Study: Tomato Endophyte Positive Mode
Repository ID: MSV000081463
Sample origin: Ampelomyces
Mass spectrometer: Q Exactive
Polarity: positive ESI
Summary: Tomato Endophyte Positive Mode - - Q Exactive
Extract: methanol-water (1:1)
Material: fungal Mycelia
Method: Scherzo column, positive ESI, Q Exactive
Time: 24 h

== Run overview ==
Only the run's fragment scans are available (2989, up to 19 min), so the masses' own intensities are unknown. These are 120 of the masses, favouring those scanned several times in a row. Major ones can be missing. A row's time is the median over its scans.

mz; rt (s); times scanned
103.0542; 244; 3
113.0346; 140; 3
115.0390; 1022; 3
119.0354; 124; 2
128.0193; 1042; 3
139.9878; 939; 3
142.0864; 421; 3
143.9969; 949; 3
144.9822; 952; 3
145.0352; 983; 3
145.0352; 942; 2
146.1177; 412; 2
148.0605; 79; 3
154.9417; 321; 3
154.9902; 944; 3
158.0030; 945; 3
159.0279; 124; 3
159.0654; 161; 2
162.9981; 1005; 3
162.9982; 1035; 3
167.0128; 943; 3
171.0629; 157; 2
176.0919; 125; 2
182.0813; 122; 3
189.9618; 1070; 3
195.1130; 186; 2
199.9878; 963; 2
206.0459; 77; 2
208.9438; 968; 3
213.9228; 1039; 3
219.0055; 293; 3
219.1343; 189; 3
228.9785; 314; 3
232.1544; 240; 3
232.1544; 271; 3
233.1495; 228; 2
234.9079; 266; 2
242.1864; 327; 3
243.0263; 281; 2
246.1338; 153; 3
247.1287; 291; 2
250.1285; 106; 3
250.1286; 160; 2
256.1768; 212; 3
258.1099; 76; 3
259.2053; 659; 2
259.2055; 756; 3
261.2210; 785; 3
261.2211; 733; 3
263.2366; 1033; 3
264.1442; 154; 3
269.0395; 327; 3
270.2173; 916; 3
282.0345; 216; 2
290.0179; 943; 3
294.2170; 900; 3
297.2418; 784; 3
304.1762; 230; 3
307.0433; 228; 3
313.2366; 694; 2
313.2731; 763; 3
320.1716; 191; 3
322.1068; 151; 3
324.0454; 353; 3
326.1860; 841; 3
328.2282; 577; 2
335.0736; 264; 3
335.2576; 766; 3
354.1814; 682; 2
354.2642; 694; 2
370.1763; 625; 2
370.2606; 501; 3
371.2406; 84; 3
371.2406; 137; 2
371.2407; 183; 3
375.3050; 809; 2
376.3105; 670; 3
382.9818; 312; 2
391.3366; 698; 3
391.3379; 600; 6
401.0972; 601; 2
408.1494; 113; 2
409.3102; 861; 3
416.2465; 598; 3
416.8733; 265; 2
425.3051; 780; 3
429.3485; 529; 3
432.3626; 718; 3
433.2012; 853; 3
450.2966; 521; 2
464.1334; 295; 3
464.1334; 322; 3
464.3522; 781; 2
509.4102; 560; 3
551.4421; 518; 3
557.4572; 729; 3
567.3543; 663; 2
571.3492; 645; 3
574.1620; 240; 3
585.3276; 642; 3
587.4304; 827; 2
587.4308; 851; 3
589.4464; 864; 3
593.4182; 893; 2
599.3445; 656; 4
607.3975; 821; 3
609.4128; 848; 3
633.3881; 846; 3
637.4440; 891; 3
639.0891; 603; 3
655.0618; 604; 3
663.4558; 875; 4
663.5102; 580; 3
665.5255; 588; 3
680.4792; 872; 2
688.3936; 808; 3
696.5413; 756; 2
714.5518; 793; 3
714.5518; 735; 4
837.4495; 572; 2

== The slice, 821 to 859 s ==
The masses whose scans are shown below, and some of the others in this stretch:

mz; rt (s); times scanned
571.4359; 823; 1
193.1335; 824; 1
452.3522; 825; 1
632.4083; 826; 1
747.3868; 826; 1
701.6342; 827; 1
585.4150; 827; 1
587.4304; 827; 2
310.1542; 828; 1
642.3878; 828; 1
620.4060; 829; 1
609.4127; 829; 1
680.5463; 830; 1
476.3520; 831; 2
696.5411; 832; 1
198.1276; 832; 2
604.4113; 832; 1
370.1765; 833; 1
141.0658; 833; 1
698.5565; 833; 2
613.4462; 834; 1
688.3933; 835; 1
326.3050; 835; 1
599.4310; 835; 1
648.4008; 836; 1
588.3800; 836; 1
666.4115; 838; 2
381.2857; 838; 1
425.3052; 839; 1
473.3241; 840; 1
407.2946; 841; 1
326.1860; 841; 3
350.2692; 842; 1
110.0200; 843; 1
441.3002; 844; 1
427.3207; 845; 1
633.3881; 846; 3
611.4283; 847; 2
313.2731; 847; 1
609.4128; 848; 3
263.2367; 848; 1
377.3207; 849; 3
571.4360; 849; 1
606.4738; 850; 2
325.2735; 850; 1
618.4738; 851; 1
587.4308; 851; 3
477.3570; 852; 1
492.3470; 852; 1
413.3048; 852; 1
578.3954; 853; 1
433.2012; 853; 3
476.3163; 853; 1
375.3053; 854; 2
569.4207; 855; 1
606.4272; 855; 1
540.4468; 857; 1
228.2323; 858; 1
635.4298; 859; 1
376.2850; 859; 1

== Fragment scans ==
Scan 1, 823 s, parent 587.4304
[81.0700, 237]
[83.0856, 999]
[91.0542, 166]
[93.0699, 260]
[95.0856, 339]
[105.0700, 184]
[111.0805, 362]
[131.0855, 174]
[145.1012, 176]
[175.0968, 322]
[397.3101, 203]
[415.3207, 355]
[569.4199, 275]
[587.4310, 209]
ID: Ion formula probably C36H59O6+.
Peaks:
- 587.4310 C36H59O6+ precursor
- 569.4199 C36H57O5+ (H2O lost)
- 415.3207 C27H43O3+
- 397.3101 C27H41O2+
- 175.0968 C8H15O4+
- 145.1012 C11H13+
- 131.0855 C10H11+
- 111.0805 C7H11O+
- 105.0700 C8H9+
- 95.0856 C7H11+
- 93.0699 C7H9+
- 91.0542 C7H7+
- 83.0856 C6H11+
- 81.0700 C6H9+

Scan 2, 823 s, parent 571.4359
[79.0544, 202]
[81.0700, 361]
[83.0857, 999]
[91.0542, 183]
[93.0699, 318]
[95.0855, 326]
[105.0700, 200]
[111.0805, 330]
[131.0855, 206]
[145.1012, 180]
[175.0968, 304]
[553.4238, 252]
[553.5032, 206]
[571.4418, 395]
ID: Ion formula C36H59O5+; adduct and structure open.
Peaks:
- 571.4418 C36H59O5+ precursor
- 553.4238 C36H57O4+ (H2O lost)
- 175.0968 C8H15O4+
- 145.1012 C11H13+
- 131.0855 C10H11+
- 111.0805 C7H11O+
- 105.0700 C8H9+
- 95.0855 C7H11+
- 93.0699 C7H9+
- 91.0542 C7H7+
- 83.0857 C6H11+
- 81.0700 C6H9+
- 79.0544 C6H7+

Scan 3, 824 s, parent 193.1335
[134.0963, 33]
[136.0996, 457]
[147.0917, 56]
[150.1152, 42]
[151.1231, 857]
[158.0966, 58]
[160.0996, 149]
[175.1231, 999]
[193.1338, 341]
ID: Ion C11H17N2O+, likely [M+H]+ of C11H16N2O; structure open. Class: Benzene and substituted derivatives.
Peaks:
- 193.1338 C11H17N2O+ precursor
- 175.1231 C11H15N2+ (H2O lost)
- 160.0996 C10H12N2+•
- 158.0966 C11H12N+ (H2O + NH3 lost)
- 151.1231 C9H15N2+ (C2H2O lost)
- 147.0917 C9H11N2+ (C2H6O lost)
- 136.0996 C8H12N2+•

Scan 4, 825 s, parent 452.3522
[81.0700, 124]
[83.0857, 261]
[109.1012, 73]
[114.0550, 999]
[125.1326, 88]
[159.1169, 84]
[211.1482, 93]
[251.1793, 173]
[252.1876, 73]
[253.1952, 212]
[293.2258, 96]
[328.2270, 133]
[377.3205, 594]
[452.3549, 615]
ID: Formula only (level 4): ion C30H46NO2+; adduct uncertain.
Peaks:
- 452.3549 C30H46NO2+ precursor
- 377.3205 C28H41+ (C2H5NO2 lost)
- 328.2270 C21H30NO2+
- 293.2258 C22H29+
- 253.1952 C19H25+
- 251.1793 C19H23+
- 211.1482 C16H19+
- 159.1169 C12H15+
- 125.1326 C9H17+
- 114.0550 C5H8NO2+
- 109.1012 C8H13+
- 83.0857 C6H11+
- 81.0700 C6H9+

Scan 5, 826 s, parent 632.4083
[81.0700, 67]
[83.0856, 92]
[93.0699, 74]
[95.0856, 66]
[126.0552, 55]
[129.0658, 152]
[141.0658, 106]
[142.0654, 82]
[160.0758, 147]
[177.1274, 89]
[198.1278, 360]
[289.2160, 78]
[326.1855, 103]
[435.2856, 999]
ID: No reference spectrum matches. No confident formula. By mass alone: 142.0654 C10H8N+, 141.0658 C6H9N2O2+, 129.0658 C5H9N2O2+, 126.0552 C6H8NO2+, 95.0856 C7H11+, 93.0699 C7H9+, 83.0856 C6H11+, 81.0700 C6H9+.

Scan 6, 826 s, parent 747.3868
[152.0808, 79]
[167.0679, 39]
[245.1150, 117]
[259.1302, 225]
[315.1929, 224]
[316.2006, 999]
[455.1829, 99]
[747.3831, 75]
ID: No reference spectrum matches. Ranked ion formulas (unconfirmed): C45H56NaO8+ 0.26.

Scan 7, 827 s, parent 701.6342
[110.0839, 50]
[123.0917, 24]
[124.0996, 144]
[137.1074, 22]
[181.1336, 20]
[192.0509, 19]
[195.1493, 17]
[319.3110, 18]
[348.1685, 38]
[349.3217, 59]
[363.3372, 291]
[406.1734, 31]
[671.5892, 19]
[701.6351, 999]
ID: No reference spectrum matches. No confident formula. By mass alone: 137.1074 C8H13N2+, 123.0917 C7H11N2+.

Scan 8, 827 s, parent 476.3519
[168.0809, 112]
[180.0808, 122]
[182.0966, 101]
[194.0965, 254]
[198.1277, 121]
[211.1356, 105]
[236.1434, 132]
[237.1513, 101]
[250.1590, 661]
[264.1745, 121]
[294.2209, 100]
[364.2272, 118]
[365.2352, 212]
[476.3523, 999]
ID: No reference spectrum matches. Ranked ion formulas (unconfirmed): C32H46NO2+ 0.85. Under C32H46NO2+: assigned product ions: 364.2272 C24H30NO2+, 294.2209 C21H28N+, 264.1745 C19H22N+, 250.1590 C18H20N+, 236.1434 C17H18N+, 198.1277 C14H16N+, 194.0965 C14H12N+, 182.0966 C13H12N+, 180.0808 C13H10N+, 168.0809 C12H10N+.

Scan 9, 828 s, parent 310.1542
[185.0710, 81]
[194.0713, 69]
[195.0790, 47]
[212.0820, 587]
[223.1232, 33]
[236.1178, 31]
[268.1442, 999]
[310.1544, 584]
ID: Ion C18H20N3O2+, likely [M+H]+ of C18H19N3O2; structure open.
Peaks:
- 310.1544 C18H20N3O2+ precursor
- 268.1442 C16H18N3O+ (C2H2O lost)
- 212.0820 C12H10N3O+ (C6H10O lost)
- 194.0713 C12H8N3+
- 185.0710 C11H9N2O+

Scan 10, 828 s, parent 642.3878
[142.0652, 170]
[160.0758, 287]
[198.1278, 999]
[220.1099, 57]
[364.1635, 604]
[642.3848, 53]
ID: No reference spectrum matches. Ranked ion formulas (unconfirmed): C37H53N3NaO5+ 0.10. By mass alone: 142.0652 C10H8N+.

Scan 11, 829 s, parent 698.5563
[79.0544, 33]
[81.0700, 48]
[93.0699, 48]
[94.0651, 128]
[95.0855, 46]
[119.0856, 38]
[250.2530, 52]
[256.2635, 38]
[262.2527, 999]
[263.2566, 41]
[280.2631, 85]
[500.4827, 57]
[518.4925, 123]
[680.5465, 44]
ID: Ion C40H76NO8+, likely [M+H]+ of C40H75NO8; structure open.
Peaks:
- 680.5465 C40H74NO7+ (H2O lost)
- 518.4925 C34H64NO2+
- 500.4827 C34H62NO+
- 280.2631 C18H34NO+
- 262.2527 C18H32N+
- 250.2530 C17H32N+
- 95.0855 C7H11+
- 94.0651 C6H8N+
- 93.0699 C7H9+
- 81.0700 C6H9+

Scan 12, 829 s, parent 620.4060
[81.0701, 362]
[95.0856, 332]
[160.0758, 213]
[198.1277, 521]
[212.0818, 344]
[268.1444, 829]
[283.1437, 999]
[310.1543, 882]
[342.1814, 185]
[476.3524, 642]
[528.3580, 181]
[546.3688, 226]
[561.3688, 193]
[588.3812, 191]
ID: Ion formula probably C37H54N3O5+.
Peaks:
- 588.3812 C36H50N3O4+ (CH4O lost)
- 561.3688 C35H49N2O4+ (C2H5NO lost)
- 546.3688 C34H48N3O3+ (C3H6O2 lost)
- 528.3580 C34H46N3O2+ (C3H8O3 lost)
- 476.3524 C32H46NO2+
- 342.1814 C19H24N3O3+
- 310.1543 C18H20N3O2+
- 283.1437 C17H19N2O2+
- 268.1444 C16H18N3O+
- 212.0818 C12H10N3O+
- 198.1277 C14H16N+
- 160.0758 C10H10NO+
- 95.0856 C7H11+
- 81.0701 C6H9+

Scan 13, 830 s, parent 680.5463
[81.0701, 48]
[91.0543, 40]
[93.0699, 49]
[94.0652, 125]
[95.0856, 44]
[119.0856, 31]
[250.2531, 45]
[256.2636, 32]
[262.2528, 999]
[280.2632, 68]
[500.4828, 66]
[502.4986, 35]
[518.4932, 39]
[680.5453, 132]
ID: Comes out with scan 11, and the two masses fit one molecule, C40H75NO8, as [M+H]+ there and [M+H-H2O]+ here. That would make the ion C40H74NO7+.
Peaks:
- 680.5453 C40H74NO7+ precursor
- 500.4828 C34H62NO+
- 280.2632 C18H34NO+
- 262.2528 C18H32N+
- 250.2531 C17H32N+
- 95.0856 C7H11+
- 94.0652 C6H8N+
- 93.0699 C7H9+
- 91.0543 C7H7+
- 81.0701 C6H9+

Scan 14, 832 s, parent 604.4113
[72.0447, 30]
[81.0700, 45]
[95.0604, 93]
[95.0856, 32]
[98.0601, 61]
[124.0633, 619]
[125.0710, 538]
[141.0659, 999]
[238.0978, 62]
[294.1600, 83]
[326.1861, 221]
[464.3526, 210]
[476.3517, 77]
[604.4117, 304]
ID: Ion formula probably C37H54N3O4+.
Peaks:
- 604.4117 C37H54N3O4+ precursor
- 476.3517 C32H46NO2+
- 464.3526 C31H46NO2+
- 326.1861 C19H24N3O2+
- 294.1600 C18H20N3O+
- 238.0978 C14H12N3O+
- 141.0659 C6H9N2O2+
- 125.0710 C6H9N2O+
- 124.0633 C6H8N2O+•
- 98.0601 C5H8NO+
- 95.0604 C5H7N2+
- 81.0700 C6H9+

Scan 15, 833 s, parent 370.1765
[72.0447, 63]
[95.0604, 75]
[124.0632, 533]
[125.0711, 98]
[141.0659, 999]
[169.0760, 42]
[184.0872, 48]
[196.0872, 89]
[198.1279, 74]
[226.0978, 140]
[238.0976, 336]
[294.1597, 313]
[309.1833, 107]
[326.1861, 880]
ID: Ion formula probably C20H24N3O4+.
Peaks:
- 326.1861 C19H24N3O2+ (CO2 lost)
- 309.1833 C19H23N3O+•
- 294.1597 C18H20N3O+ (C2H4O3 lost)
- 238.0976 C14H12N3O+
- 226.0978 C13H12N3O+
- 198.1279 C14H16N+
- 196.0872 C12H10N3+
- 184.0872 C11H10N3+
- 169.0760 C11H9N2+
- 141.0659 C6H9N2O2+
- 125.0711 C6H9N2O+
- 124.0632 C6H8N2O+•
- 95.0604 C5H7N2+
- 72.0447 C3H6NO+

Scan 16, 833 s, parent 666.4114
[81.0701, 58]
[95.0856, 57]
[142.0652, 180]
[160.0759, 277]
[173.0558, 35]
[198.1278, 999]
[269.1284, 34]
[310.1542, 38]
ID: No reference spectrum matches. Ranked ion formulas (unconfirmed): C38H56N3O7+ 0.09. By mass alone: 142.0652 C10H8N+, 95.0856 C7H11+, 81.0701 C6H9+.

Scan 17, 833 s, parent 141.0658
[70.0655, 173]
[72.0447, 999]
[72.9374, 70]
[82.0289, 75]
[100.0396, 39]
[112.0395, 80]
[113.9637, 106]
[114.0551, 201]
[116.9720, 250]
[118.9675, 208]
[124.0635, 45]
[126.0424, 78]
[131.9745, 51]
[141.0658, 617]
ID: Ion C6H9N2O2+, likely [M+H]+ of C6H8N2O2; structure open.
Peaks:
- 141.0658 C6H9N2O2+ precursor
- 114.0551 C5H8NO2+ (HCN lost)
- 112.0395 C5H6NO2+ (CH3N lost)
- 82.0289 C4H4NO+ (C2H5NO lost)
- 72.0447 C3H6NO+ (C3H3NO lost)
- 70.0655 C4H8N+ (C2HNO2 lost)
Candidates for C6H8N2O2 [M+H]+, with the chance of each:
- 0.11 gaboxadol, Oc1noc2c1CCNC2
- 0.89 not listed

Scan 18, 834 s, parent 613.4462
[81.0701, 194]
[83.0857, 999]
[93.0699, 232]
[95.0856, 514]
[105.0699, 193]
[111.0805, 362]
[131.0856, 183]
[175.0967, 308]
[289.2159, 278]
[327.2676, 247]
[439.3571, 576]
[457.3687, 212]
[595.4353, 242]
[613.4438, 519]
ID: Ion formula probably C38H61O6+.
Peaks:
- 613.4438 C38H61O6+ precursor
- 595.4353 C38H59O5+ (H2O lost)
- 457.3687 C30H49O3+
- 439.3571 C30H47O2+
- 327.2676 C23H35O+
- 289.2159 C19H29O2+
- 175.0967 C8H15O4+
- 131.0856 C10H11+
- 111.0805 C7H11O+
- 105.0699 C8H9+
- 95.0856 C7H11+
- 93.0699 C7H9+
- 83.0857 C6H11+
- 81.0701 C6H9+

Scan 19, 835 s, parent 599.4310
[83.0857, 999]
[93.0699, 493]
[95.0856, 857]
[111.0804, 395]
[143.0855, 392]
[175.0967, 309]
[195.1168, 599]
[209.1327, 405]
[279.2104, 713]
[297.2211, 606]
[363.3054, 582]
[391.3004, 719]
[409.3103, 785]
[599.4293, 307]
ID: Ion formula probably C37H59O6+.
Peaks:
- 599.4293 C37H59O6+ precursor
- 409.3103 C28H41O2+
- 391.3004 C28H39O+
- 363.3054 C27H39+
- 297.2211 C21H29O+
- 279.2104 C21H27+
- 209.1327 C16H17+
- 195.1168 C15H15+
- 175.0967 C8H15O4+
- 143.0855 C11H11+
- 111.0804 C7H11O+
- 95.0856 C7H11+
- 93.0699 C7H9+
- 83.0857 C6H11+

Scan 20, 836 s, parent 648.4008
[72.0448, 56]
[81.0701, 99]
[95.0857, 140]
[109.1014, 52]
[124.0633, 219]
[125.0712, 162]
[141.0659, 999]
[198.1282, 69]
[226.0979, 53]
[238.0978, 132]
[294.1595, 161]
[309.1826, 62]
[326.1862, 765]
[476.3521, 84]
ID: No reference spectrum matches. Ranked ion formulas (unconfirmed): C38H54N3O6+ 0.10. By mass alone: 141.0659 C6H9N2O2+, 125.0712 C6H9N2O+, 109.1014 C8H13+, 95.0857 C7H11+, 81.0701 C6H9+, 72.0448 C3H6NO+.

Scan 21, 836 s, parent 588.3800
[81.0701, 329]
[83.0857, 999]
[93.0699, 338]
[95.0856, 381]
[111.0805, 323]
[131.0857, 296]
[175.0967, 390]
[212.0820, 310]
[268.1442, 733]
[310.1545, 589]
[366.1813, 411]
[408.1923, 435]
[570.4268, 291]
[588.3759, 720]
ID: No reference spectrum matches. Ranked ion formulas (unconfirmed): C36H50N3O4+ 0.20. By mass alone: 131.0857 C10H11+, 111.0805 C7H11O+, 95.0856 C7H11+, 93.0699 C7H9+, 83.0857 C6H11+, 81.0701 C6H9+.

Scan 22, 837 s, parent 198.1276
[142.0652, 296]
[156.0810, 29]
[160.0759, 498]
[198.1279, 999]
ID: Ion formula C14H16N+; adduct and structure open.

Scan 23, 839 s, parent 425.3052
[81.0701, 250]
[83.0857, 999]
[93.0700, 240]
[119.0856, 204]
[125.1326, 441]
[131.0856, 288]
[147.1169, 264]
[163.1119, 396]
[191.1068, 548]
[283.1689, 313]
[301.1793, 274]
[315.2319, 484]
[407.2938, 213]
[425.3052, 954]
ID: Ion formula C28H41O3+; adduct and structure open.
Peaks:
- 425.3052 C28H41O3+ precursor
- 407.2938 C28H39O2+ (H2O lost)
- 315.2319 C21H31O2+
- 301.1793 C19H25O3+
- 283.1689 C19H23O2+
- 191.1068 C12H15O2+
- 163.1119 C11H15O+
- 147.1169 C11H15+
- 131.0856 C10H11+
- 125.1326 C9H17+
- 119.0856 C9H11+
- 93.0700 C7H9+
- 83.0857 C6H11+
- 81.0701 C6H9+

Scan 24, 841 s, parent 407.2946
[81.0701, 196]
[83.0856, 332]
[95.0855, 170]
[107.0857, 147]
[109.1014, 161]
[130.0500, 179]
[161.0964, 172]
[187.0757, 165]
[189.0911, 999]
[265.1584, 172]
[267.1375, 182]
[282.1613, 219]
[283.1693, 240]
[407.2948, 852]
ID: Ion formula C28H39O2+; adduct and structure open.
Peaks:
- 407.2948 C28H39O2+ precursor
- 283.1693 C19H23O2+
- 282.1613 C19H22O2+•
- 267.1375 C18H19O2+
- 265.1584 C19H21O+
- 189.0911 C12H13O2+
- 187.0757 C12H11O2+
- 161.0964 C11H13O+
- 109.1014 C8H13+
- 107.0857 C8H11+
- 95.0855 C7H11+
- 83.0856 C6H11+
- 81.0701 C6H9+

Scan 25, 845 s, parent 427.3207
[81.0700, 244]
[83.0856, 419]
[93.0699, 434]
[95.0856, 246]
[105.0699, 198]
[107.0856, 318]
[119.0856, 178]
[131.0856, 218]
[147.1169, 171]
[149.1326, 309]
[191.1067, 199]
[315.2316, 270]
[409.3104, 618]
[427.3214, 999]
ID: Ion formula C28H43O3+; adduct and structure open.
Peaks:
- 427.3214 C28H43O3+ precursor
- 409.3104 C28H41O2+ (H2O lost)
- 315.2316 C21H31O2+
- 191.1067 C12H15O2+
- 149.1326 C11H17+
- 147.1169 C11H15+
- 131.0856 C10H11+
- 119.0856 C9H11+
- 107.0856 C8H11+
- 105.0699 C8H9+
- 95.0856 C7H11+
- 93.0699 C7H9+
- 83.0856 C6H11+
- 81.0700 C6H9+

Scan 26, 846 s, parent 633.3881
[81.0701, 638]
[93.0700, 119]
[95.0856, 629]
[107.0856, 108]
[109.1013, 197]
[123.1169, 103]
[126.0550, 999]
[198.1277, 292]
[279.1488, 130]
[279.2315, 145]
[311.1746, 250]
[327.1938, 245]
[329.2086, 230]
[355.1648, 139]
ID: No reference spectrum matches. No confident formula. By mass alone: 126.0550 C6H8NO2+, 123.1169 C9H15+, 109.1013 C8H13+, 107.0856 C8H11+, 95.0856 C7H11+, 93.0700 C7H9+, 81.0701 C6H9+.

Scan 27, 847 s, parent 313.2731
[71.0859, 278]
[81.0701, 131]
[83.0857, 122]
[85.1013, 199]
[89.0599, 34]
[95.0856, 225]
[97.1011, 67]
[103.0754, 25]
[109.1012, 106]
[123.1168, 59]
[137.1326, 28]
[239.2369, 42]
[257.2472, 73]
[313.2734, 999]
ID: Ion formula C19H37O3+; adduct and structure open. Class: Glycerolipids.
Peaks:
- 313.2734 C19H37O3+ precursor
- 257.2472 C16H33O2+ (C3H4O lost)
- 239.2369 C16H31O+ (C3H6O2 lost)
- 137.1326 C10H17+
- 123.1168 C9H15+
- 109.1012 C8H13+
- 103.0754 C5H11O2+
- 97.1011 C7H13+
- 95.0856 C7H11+
- 85.1013 C6H13+
- 83.0857 C6H11+
- 81.0701 C6H9+
- 71.0859 C5H11+

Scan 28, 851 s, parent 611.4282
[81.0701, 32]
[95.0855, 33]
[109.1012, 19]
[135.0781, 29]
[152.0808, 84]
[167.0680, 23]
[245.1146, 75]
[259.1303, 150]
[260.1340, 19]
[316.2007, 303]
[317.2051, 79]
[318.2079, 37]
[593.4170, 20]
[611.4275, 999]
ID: A weak lead: FA 35:6;O4 methyl ester, C36H60O6, [M+Na]+.
Peaks:
- 611.4275 C36H60NaO6+ precursor
- 593.4170 C36H58NaO5+ (H2O lost)
- 316.2007 C18H29NaO3+•
- 259.1303 C14H20NaO3+
- 245.1146 C13H18NaO3+
- 167.0680 C7H12NaO3+
- 135.0781 C7H12NaO+
- 109.1012 C8H13+
- 95.0855 C7H11+
- 81.0701 C6H9+

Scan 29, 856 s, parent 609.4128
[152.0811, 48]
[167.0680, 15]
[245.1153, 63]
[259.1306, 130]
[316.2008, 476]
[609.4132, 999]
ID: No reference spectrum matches. Ranked ion formulas (unconfirmed): C36H58NaO6+ 0.17.

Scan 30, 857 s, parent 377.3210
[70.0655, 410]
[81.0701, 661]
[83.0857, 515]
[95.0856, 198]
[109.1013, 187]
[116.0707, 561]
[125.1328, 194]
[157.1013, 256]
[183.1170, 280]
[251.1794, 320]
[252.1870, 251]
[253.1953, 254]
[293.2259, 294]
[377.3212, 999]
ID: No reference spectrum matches. No confident formula. By mass alone: 157.1013 C12H13+, 125.1328 C9H17+, 116.0707 C5H10NO2+, 109.1013 C8H13+, 95.0856 C7H11+, 83.0857 C6H11+, 81.0701 C6H9+, 70.0655 C4H8N+.

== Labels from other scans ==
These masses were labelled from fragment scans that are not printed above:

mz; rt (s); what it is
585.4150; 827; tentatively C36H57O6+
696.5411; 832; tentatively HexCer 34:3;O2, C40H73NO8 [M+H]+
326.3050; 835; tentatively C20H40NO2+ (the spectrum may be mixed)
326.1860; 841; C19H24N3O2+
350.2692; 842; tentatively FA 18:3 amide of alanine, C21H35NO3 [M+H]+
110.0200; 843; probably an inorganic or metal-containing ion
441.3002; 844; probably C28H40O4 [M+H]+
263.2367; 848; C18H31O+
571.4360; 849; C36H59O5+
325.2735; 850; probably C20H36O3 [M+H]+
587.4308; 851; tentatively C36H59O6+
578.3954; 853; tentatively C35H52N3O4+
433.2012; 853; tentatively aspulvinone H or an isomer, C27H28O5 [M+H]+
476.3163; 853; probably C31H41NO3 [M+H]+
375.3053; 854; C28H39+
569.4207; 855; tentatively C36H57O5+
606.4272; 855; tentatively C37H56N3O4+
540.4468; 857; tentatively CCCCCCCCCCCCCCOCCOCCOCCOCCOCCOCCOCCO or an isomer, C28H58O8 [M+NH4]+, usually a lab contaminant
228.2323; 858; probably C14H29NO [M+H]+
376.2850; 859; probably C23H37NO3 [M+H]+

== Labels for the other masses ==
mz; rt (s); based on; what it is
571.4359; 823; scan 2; C36H59O5+
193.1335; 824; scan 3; probably C11H16N2O [M+H]+
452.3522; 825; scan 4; C30H46NO2+
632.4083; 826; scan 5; unlabelled
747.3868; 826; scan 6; unlabelled
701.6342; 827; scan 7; unlabelled
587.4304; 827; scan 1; tentatively C36H59O6+
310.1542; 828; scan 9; probably C18H19N3O2 [M+H]+
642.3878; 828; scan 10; unlabelled
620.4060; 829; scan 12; tentatively C37H54N3O5+
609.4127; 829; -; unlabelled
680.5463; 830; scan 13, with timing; probably [M+H-H2O]+ of the molecule that gives 698.5565 (C40H75NO8)
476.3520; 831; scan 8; unlabelled
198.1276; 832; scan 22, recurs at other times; probably C14H16N+ (perhaps background, or a peak's tail)
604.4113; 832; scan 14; tentatively C37H54N3O4+
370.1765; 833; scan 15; tentatively C20H24N3O4+
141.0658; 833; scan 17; probably C6H8N2O2 [M+H]+
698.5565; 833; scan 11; probably C40H75NO8 [M+H]+
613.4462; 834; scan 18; tentatively C38H61O6+
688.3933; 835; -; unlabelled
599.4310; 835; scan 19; tentatively C37H59O6+
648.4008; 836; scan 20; unlabelled
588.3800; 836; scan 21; unlabelled
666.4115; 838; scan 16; unlabelled
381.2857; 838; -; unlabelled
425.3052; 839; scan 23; C28H41O3+
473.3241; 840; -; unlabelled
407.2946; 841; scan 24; C28H39O2+
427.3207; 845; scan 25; C28H43O3+
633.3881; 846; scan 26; unlabelled
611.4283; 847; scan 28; tentatively FA 35:6;O4 methyl ester, C36H60O6 [M+Na]+
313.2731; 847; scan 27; C19H37O3+
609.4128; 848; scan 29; unlabelled
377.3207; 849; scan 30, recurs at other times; unlabelled (perhaps background, or a peak's tail)
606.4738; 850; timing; probably [M+NH4]+ of the molecule that gives 611.4283 (tentatively FA 35:6;O4 methyl ester)
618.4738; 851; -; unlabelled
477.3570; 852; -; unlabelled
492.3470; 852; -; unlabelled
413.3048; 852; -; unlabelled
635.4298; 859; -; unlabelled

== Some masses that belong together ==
- At 833 s, 2 masses probably come from one molecule, C40H75NO8: 698.5565 [M+H]+ and 680.5463 [M+H-H2O]+.
- At 847 s, 2 masses probably come from one molecule, tentatively FA 35:6;O4 methyl ester (C36H60O6): 611.4283 [M+Na]+ and 606.4738 [M+NH4]+.